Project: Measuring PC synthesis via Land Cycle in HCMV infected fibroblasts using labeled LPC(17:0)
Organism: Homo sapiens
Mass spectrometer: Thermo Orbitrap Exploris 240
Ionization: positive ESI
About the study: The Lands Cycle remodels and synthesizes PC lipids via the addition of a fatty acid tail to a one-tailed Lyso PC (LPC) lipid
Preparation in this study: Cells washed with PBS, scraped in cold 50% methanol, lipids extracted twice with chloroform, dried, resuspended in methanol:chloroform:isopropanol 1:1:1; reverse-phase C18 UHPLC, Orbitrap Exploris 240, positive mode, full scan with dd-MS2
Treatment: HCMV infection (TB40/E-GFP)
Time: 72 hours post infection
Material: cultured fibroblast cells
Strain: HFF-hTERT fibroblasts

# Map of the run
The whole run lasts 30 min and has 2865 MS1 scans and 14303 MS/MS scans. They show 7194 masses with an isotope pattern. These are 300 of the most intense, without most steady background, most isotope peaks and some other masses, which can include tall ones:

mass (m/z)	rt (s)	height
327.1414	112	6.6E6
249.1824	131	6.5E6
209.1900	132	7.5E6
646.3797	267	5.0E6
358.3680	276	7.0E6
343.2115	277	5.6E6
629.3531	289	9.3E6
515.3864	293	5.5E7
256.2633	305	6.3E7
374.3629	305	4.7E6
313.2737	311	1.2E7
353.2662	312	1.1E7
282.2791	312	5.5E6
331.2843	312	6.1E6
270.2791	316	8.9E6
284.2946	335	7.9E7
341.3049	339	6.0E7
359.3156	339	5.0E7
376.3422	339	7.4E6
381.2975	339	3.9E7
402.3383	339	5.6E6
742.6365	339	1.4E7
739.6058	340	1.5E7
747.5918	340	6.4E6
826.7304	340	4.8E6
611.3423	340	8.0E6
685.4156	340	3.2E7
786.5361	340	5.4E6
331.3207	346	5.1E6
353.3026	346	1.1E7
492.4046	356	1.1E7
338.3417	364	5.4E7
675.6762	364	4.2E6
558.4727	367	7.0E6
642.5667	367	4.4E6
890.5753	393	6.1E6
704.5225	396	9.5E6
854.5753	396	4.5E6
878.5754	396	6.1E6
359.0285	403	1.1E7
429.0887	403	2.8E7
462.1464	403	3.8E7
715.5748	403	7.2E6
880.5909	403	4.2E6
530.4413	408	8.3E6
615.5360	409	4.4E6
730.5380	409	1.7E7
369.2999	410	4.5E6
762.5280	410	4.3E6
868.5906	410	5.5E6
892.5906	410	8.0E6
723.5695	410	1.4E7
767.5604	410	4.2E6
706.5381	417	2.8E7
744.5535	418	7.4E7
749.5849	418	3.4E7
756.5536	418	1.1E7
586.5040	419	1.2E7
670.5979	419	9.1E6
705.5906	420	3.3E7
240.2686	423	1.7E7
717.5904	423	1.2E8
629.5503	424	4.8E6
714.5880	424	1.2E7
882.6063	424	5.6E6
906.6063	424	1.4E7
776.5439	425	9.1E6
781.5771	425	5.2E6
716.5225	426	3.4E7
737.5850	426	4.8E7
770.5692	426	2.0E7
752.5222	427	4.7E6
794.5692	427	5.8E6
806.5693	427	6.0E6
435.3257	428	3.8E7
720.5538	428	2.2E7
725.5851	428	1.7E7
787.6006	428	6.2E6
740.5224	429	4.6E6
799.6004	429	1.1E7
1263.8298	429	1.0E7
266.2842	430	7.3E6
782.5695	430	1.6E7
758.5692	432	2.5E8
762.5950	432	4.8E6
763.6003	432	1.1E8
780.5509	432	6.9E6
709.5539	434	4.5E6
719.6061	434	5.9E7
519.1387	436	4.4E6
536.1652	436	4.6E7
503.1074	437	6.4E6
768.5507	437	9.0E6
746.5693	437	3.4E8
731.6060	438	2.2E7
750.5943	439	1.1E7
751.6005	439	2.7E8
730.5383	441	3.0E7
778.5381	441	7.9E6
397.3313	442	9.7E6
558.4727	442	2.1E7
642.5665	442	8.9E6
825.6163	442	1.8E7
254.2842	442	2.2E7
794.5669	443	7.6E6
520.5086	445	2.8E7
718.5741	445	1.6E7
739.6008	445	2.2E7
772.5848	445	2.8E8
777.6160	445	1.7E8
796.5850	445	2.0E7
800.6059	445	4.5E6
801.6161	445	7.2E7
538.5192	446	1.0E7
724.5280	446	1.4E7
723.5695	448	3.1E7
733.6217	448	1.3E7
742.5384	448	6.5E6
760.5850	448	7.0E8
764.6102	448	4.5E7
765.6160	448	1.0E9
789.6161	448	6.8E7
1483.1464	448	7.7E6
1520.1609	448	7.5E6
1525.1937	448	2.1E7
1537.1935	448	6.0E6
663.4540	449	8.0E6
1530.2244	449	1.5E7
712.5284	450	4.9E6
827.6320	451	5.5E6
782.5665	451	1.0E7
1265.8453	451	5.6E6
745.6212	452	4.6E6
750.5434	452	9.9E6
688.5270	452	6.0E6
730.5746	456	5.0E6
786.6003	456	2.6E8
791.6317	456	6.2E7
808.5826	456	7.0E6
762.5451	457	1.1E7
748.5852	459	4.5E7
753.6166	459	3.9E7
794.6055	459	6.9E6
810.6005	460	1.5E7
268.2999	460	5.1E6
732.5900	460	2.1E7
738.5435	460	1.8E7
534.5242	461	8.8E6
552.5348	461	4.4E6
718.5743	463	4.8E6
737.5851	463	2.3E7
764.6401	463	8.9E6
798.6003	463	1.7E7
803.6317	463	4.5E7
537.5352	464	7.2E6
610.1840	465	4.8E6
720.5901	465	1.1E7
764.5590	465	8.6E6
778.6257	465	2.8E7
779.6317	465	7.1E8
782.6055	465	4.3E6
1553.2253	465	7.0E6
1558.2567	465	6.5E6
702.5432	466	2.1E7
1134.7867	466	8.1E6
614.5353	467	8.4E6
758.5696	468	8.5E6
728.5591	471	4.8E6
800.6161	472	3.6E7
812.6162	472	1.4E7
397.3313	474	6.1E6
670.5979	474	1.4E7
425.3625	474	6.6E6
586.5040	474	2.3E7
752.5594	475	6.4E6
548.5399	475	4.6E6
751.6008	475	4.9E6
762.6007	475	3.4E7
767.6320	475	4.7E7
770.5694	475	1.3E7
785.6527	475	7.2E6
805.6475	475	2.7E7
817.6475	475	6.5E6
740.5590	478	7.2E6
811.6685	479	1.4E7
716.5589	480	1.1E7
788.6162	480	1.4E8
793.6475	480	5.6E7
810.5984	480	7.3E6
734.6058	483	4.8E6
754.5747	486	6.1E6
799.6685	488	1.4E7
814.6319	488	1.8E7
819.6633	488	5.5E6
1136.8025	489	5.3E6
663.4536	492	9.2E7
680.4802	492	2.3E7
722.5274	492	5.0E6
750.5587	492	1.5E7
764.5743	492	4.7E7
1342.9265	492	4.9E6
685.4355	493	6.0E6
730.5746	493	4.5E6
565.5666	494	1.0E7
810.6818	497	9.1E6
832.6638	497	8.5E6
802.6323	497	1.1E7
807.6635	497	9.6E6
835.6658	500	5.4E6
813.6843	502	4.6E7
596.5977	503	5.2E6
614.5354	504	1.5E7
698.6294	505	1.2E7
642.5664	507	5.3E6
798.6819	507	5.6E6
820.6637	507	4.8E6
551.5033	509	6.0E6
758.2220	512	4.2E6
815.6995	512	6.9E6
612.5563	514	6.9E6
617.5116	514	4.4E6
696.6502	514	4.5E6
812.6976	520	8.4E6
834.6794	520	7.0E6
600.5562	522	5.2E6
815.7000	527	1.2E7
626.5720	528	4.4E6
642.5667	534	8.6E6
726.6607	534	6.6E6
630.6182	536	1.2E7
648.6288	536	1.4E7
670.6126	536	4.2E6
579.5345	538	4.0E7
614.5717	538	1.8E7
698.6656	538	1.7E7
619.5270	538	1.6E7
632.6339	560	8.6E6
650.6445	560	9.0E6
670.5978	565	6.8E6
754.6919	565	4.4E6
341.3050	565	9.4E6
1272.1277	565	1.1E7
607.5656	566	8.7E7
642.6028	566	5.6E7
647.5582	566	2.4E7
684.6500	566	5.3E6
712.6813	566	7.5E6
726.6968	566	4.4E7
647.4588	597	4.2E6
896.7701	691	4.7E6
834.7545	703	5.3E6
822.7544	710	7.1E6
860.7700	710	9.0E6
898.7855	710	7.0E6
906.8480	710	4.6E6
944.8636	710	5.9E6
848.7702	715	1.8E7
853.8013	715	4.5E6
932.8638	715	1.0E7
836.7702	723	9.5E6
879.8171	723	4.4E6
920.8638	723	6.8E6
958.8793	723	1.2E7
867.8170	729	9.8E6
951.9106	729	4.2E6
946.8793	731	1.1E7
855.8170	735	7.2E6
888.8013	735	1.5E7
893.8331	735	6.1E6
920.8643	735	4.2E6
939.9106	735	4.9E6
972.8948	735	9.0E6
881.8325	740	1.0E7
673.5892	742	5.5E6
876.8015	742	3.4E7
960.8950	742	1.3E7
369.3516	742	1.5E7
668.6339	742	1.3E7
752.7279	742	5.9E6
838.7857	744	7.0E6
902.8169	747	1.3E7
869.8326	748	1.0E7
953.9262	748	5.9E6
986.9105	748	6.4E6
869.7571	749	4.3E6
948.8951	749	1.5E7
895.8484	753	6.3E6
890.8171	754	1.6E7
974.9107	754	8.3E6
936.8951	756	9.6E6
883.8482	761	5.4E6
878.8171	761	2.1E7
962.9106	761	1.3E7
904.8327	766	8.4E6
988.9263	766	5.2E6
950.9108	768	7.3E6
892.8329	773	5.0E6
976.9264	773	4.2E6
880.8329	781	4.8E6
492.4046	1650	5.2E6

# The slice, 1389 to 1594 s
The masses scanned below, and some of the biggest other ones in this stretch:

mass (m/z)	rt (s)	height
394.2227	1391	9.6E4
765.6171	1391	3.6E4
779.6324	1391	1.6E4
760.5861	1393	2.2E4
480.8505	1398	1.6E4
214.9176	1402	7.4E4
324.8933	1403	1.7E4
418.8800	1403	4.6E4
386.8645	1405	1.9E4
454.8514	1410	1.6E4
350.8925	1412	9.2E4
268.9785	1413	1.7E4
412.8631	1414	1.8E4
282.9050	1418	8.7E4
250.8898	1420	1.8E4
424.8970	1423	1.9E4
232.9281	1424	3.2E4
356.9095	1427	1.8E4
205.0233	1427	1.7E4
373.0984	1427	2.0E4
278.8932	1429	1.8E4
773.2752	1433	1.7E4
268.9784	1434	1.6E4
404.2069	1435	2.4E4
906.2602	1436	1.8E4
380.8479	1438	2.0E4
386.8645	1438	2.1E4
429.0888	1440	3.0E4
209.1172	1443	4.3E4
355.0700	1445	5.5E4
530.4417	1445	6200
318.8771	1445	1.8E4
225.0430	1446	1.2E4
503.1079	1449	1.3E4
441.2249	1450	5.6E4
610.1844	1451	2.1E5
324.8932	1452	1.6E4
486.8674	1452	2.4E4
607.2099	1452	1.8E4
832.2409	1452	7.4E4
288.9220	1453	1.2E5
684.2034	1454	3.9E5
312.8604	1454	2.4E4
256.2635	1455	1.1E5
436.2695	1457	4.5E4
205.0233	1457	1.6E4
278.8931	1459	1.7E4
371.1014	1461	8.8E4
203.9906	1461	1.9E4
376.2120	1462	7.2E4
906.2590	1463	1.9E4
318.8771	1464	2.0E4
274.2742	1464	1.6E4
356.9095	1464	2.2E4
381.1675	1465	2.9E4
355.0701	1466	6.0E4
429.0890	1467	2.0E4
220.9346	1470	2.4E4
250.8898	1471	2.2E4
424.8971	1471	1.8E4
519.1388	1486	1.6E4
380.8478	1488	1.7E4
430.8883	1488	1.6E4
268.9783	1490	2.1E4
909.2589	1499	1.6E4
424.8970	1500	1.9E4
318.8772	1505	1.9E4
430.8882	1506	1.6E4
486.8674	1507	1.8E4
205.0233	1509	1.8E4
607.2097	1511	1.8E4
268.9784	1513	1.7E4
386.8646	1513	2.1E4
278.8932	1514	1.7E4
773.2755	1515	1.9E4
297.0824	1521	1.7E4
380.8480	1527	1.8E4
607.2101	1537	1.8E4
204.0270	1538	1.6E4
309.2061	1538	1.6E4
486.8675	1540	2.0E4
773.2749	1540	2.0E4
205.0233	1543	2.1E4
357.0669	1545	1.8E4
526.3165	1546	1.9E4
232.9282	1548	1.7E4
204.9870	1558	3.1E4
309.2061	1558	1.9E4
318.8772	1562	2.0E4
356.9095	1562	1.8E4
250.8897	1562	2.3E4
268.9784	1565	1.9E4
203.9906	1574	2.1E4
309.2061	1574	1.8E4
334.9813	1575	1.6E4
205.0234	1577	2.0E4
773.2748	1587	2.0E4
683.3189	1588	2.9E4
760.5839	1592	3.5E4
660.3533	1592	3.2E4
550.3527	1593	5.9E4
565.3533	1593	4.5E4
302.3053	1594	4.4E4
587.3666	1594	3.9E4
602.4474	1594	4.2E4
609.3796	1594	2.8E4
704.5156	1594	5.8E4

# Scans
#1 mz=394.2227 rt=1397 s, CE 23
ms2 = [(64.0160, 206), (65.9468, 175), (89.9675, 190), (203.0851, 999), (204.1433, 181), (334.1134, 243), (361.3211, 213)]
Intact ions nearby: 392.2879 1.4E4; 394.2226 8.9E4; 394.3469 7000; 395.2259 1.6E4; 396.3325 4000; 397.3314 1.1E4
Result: Candidate ion formulas, none certain: C21H32NO6+, score 0.14.

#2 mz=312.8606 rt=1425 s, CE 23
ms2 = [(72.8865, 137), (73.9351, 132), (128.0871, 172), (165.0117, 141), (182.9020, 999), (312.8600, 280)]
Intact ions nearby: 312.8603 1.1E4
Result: Likely inorganic or metal-containing ion. (p = 0.65)

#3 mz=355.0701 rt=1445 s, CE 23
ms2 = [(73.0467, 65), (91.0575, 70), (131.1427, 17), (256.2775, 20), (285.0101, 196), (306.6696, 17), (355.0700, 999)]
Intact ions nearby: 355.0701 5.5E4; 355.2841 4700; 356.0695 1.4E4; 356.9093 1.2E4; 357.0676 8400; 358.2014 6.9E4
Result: Likely siloxane background ion. (p = 0.95)

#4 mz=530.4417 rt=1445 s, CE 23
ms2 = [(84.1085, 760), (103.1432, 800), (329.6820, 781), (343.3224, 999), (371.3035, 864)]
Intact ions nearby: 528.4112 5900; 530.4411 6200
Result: Best ion formula, uncertain: C30H60NO6+. Much of the strong signal is not assigned to this ion.

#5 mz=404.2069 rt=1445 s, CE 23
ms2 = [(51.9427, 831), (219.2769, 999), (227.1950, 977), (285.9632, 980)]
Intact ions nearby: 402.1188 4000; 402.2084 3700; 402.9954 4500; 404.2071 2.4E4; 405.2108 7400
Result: Best ion formula, uncertain: C22H30NO6+. A better scan would help confirm this. Much of the strong signal is not assigned to this ion.

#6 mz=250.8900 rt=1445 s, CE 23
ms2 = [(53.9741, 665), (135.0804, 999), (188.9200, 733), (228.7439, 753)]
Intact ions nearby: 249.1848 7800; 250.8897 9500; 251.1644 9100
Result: Likely inorganic or metal-containing ion. (p = 0.65)

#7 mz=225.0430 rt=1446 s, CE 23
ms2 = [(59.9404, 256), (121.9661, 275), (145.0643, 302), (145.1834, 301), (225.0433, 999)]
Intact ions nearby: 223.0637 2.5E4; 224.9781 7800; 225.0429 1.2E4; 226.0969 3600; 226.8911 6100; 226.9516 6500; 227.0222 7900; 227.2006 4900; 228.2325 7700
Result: Best ion formula, uncertain: C7H13O6S+. May be an in-source fragment.

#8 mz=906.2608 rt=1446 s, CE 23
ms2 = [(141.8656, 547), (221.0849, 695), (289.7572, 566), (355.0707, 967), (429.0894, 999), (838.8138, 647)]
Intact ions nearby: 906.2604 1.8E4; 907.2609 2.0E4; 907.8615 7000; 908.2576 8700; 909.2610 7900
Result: Likely siloxane background ion. A better scan would help confirm this. (p = 0.93)

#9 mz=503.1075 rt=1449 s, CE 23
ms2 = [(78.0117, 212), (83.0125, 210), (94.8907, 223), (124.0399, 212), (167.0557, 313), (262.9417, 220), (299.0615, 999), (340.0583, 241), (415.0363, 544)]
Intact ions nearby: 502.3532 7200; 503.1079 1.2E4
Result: Likely siloxane background ion. A better scan would help confirm this. (p = 0.93)

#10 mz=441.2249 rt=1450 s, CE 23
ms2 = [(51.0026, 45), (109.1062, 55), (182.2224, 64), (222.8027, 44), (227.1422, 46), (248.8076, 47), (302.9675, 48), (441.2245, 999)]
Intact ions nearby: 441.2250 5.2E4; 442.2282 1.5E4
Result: Best ion formula, uncertain: C24H34NaO6+. A better scan would help confirm this.

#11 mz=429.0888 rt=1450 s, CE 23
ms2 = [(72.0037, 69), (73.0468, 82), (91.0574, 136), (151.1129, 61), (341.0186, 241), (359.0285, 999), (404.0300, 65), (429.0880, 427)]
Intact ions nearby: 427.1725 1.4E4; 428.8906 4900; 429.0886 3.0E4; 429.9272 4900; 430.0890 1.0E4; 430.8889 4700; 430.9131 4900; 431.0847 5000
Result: Likely siloxane background ion. (p = 0.95)

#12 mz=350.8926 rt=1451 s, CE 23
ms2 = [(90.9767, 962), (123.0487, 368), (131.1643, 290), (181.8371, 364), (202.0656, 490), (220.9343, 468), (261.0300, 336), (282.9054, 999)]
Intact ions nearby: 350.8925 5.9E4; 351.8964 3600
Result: Likely inorganic or metal-containing ion. A better scan would help confirm this. (p = 0.78)

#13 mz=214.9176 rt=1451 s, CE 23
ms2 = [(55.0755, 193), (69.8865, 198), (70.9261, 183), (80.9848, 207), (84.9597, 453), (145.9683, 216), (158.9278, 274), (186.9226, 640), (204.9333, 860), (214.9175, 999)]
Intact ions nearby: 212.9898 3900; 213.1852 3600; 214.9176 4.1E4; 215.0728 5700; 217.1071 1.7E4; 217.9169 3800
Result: Likely inorganic or metal-containing ion. (p = 0.80)

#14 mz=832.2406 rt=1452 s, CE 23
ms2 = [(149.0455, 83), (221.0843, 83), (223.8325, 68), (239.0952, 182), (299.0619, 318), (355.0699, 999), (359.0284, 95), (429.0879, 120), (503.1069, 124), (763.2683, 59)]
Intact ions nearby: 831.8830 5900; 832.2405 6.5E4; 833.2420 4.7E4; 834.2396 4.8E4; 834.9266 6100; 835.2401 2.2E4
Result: Likely siloxane background ion. (p = 0.95)

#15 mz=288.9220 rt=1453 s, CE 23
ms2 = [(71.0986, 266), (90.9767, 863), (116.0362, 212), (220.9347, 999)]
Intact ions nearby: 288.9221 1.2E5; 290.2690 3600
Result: Likely inorganic or metal-containing ion. (p = 0.65)

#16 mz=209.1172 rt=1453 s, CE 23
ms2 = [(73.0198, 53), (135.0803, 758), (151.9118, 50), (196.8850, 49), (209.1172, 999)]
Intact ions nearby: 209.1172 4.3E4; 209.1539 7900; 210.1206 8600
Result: Ion C12H17O3+, likely [M+H]+ of C12H16O3; structure open. (p = 0.72).
Peak assignments:
  135.0803 = C9H11O+ (loss of C3H6O2)
  209.1172 = C12H17O3+ precursor

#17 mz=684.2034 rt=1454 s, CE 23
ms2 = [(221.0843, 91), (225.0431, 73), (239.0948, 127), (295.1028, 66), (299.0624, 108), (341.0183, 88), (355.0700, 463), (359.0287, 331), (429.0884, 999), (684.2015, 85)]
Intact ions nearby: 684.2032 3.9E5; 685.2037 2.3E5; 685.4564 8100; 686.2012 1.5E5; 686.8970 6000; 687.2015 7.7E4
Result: Likely siloxane background ion. (p = 0.95)

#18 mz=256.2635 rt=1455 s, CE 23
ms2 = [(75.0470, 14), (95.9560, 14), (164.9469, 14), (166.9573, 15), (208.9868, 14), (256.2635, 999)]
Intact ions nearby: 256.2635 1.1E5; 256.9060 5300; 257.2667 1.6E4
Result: Best ion formula, uncertain: C16H34NO+.

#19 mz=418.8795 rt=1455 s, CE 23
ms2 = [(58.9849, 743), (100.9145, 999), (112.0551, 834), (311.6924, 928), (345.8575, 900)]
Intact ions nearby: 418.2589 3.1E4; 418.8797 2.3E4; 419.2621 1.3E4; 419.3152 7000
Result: Likely inorganic or metal-containing ion. (p = 0.65) The spectrum may be mixed.

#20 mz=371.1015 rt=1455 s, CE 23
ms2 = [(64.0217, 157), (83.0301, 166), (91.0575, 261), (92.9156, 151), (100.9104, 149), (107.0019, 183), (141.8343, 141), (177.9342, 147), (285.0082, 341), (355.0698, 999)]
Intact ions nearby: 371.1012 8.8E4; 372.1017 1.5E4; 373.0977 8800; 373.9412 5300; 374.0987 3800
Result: Likely siloxane background ion. A better scan would help confirm this. (p = 0.93)

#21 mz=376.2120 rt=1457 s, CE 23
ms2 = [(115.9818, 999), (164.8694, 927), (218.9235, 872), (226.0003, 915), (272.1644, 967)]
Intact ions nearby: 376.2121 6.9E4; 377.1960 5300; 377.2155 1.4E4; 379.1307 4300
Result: Best ion formula, uncertain: C21H30NO5+. Another ion of the same compound would help confirm this. Much of the strong signal is not assigned to this ion.

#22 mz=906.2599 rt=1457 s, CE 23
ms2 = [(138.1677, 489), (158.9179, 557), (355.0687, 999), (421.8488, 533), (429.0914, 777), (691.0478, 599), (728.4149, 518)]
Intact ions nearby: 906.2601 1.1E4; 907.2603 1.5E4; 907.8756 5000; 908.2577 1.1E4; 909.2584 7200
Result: Likely siloxane background ion. A better scan would help confirm this. (p = 0.93)

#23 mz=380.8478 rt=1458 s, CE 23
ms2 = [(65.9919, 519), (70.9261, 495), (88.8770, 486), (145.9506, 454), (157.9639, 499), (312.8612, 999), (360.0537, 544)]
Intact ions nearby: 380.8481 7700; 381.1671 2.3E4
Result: Likely inorganic or metal-containing ion. (p = 0.65) The spectrum may be mixed.

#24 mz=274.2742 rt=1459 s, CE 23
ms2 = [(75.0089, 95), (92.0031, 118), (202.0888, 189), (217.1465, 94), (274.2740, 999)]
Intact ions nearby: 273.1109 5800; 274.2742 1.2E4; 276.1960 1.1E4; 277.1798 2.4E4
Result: Best ion formula, uncertain: C16H36NO2+.

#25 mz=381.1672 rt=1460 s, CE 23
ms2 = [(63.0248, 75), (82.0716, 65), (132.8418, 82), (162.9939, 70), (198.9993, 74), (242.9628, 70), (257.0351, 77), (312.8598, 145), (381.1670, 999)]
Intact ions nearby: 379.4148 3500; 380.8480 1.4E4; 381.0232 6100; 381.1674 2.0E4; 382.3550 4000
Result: Best ion formula, uncertain: C21H26NaO5+. The spectrum may be mixed.

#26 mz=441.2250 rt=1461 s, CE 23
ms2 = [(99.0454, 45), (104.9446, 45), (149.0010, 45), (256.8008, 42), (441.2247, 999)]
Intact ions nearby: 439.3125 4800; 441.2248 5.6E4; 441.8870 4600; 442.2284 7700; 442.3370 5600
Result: Best ion formula, uncertain: C24H34NaO6+. A better scan would help confirm this.

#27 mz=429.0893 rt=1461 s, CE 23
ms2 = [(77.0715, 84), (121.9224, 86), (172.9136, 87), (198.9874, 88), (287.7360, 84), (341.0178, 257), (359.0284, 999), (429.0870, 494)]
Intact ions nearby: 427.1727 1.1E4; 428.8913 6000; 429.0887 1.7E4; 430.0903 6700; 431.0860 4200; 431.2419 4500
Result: Likely siloxane background ion. A better scan would help confirm this. (p = 0.93)

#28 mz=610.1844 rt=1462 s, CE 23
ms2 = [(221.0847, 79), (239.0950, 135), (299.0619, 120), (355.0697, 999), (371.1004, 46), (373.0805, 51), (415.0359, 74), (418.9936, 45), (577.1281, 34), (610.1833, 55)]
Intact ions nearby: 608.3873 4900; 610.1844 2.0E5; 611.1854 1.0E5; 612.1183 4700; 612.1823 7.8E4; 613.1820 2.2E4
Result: Likely siloxane background ion. (p = 0.95)

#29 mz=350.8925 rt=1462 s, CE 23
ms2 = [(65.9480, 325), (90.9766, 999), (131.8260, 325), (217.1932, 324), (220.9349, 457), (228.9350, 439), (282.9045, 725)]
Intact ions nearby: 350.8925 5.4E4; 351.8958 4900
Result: Likely inorganic or metal-containing ion. (p = 0.65)

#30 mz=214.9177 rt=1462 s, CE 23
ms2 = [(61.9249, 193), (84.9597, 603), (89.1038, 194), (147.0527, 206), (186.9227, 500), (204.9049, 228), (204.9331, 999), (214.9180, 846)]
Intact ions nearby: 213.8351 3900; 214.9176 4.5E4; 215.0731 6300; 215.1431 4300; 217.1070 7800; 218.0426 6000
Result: Likely inorganic or metal-containing ion. (p = 0.80)

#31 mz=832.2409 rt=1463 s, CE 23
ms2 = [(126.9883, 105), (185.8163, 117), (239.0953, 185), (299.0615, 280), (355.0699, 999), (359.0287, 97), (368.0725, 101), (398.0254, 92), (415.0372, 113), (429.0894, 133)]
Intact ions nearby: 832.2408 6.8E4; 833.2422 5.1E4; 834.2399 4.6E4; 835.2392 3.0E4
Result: Likely siloxane background ion. A better scan would help confirm this. (p = 0.93)

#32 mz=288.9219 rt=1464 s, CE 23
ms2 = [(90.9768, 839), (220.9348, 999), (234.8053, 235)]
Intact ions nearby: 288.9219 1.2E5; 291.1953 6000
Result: Likely inorganic or metal-containing ion. A better scan would help confirm this. (p = 0.78)

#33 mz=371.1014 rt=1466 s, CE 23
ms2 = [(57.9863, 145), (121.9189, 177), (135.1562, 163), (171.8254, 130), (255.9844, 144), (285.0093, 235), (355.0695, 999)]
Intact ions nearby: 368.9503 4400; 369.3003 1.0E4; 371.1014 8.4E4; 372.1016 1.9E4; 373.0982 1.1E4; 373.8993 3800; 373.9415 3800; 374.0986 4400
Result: Likely siloxane background ion. A better scan would help confirm this. (p = 0.93)

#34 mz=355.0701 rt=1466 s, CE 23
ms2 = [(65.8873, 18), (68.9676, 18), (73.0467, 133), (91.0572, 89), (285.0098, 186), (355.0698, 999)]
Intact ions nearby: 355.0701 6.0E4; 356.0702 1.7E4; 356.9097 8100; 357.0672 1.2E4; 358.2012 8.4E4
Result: Likely siloxane background ion. (p = 0.95)

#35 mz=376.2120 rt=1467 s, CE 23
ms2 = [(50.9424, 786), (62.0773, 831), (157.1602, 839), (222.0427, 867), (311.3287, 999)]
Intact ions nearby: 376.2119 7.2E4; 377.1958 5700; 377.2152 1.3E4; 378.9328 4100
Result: Best ion formula, uncertain: C21H30NO5+. Another ion of the same compound would help confirm this. Much of the strong signal is not assigned to this ion.

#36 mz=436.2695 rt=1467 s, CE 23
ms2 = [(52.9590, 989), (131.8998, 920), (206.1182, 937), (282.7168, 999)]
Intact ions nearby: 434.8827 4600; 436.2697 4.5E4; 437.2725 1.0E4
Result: Best ion formula, uncertain: C24H38NO6+. Much of the strong signal is not assigned to this ion.

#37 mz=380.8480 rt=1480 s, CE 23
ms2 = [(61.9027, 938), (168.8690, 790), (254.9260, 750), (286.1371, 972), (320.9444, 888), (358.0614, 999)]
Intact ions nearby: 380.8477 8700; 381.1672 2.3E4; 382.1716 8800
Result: Likely inorganic or metal-containing ion. (p = 0.65) The spectrum may be mixed.

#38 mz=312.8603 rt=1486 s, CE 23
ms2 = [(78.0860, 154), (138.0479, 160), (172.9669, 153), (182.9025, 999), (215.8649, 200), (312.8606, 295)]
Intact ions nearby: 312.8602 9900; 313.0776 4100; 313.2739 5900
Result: Likely inorganic or metal-containing ion. (p = 0.65) The spectrum may be mixed.

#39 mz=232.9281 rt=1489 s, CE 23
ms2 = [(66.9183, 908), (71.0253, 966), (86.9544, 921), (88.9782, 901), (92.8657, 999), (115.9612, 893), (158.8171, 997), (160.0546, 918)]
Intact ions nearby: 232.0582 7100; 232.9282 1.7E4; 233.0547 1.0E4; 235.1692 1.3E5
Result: Likely inorganic or metal-containing ion. (p = 0.65)

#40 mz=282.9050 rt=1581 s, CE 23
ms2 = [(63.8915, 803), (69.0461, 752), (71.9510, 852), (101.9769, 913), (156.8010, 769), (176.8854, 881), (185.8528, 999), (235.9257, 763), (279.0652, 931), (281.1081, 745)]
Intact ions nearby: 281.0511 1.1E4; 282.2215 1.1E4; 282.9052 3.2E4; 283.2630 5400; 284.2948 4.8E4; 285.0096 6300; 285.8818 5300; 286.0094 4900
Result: Likely inorganic or metal-containing ion. (p = 0.65)

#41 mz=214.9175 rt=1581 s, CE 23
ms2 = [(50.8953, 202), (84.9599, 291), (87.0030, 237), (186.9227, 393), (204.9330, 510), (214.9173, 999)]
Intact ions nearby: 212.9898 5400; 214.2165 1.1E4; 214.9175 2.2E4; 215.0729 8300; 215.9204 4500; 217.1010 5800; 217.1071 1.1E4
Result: Likely inorganic or metal-containing ion. (p = 0.65)

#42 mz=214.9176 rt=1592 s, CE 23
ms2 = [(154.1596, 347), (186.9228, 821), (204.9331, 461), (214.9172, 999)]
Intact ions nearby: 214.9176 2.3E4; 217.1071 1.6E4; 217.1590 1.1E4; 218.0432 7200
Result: Likely inorganic or metal-containing ion. A better scan would help confirm this. (p = 0.78)

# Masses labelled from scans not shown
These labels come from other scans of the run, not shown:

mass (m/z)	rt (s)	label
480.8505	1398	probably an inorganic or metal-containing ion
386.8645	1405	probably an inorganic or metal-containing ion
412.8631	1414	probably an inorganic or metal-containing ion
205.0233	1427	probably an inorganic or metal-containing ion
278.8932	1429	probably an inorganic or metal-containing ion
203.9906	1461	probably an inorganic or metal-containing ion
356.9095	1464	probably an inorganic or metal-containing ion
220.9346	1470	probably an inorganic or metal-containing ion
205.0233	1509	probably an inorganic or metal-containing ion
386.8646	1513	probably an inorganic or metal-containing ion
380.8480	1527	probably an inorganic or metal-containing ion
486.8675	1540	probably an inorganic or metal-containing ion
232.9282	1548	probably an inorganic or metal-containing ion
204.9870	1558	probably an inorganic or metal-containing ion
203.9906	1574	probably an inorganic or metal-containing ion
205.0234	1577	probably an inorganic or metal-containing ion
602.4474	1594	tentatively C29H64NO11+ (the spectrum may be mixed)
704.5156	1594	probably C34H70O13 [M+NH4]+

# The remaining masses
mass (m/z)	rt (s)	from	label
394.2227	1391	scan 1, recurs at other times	unknown (perhaps background, or a peak's tail)
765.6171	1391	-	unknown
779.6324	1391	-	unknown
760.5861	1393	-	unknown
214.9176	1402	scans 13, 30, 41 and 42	probably an inorganic or metal-containing ion
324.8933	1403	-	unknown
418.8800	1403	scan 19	probably an inorganic or metal-containing ion
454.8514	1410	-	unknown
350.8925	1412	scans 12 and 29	probably an inorganic or metal-containing ion
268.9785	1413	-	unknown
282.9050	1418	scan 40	probably an inorganic or metal-containing ion
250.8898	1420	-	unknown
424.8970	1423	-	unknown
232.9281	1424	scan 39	probably an inorganic or metal-containing ion
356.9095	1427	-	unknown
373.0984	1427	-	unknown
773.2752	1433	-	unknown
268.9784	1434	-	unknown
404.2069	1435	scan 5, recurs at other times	tentatively C22H30NO6+ (the spectrum may be mixed) (perhaps background, or a peak's tail)
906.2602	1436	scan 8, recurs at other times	probably a siloxane background ion (perhaps background, or a peak's tail)
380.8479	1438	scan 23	probably an inorganic or metal-containing ion
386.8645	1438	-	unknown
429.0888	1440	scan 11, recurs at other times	probably a siloxane background ion (perhaps background, or a peak's tail)
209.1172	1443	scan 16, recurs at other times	probably C12H16O3 [M+H]+ (perhaps background, or a peak's tail)
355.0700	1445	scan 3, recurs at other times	probably a siloxane background ion (perhaps background, or a peak's tail)
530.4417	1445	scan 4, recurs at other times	tentatively C30H60NO6+ (the spectrum may be mixed) (perhaps background, or a peak's tail)
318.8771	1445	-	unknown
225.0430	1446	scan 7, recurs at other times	tentatively C7H13O6S+ (perhaps background, or a peak's tail)
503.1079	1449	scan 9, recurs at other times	probably a siloxane background ion (perhaps background, or a peak's tail)
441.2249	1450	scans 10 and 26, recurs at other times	tentatively C24H34NaO6+ (perhaps background, or a peak's tail)
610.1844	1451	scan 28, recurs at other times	probably a siloxane background ion (perhaps background, or a peak's tail)
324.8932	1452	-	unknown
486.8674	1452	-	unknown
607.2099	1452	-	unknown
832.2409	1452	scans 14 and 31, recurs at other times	probably a siloxane background ion (perhaps background, or a peak's tail)
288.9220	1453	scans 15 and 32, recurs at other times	probably an inorganic or metal-containing ion (perhaps background, or a peak's tail)
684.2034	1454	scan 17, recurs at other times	probably a siloxane background ion (perhaps background, or a peak's tail)
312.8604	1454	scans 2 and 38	probably an inorganic or metal-containing ion
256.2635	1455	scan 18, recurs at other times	tentatively C16H34NO+ (perhaps background, or a peak's tail)
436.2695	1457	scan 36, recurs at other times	tentatively C24H38NO6+ (the spectrum may be mixed) (perhaps background, or a peak's tail)
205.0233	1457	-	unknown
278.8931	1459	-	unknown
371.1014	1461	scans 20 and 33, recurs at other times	probably a siloxane background ion (perhaps background, or a peak's tail)
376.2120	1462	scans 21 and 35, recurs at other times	tentatively C21H30NO5+ (the spectrum may be mixed) (perhaps background, or a peak's tail)
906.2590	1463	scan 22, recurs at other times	probably a siloxane background ion (perhaps background, or a peak's tail)
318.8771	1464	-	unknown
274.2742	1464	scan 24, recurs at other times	tentatively C16H36NO2+ (perhaps background, or a peak's tail)
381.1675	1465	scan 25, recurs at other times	tentatively C21H26NaO5+ (the spectrum may be mixed) (perhaps background, or a peak's tail)
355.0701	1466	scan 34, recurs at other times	probably a siloxane background ion (perhaps background, or a peak's tail)
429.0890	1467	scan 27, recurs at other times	probably a siloxane background ion (perhaps background, or a peak's tail)
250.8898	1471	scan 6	probably an inorganic or metal-containing ion
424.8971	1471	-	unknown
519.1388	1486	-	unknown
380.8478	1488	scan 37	probably an inorganic or metal-containing ion
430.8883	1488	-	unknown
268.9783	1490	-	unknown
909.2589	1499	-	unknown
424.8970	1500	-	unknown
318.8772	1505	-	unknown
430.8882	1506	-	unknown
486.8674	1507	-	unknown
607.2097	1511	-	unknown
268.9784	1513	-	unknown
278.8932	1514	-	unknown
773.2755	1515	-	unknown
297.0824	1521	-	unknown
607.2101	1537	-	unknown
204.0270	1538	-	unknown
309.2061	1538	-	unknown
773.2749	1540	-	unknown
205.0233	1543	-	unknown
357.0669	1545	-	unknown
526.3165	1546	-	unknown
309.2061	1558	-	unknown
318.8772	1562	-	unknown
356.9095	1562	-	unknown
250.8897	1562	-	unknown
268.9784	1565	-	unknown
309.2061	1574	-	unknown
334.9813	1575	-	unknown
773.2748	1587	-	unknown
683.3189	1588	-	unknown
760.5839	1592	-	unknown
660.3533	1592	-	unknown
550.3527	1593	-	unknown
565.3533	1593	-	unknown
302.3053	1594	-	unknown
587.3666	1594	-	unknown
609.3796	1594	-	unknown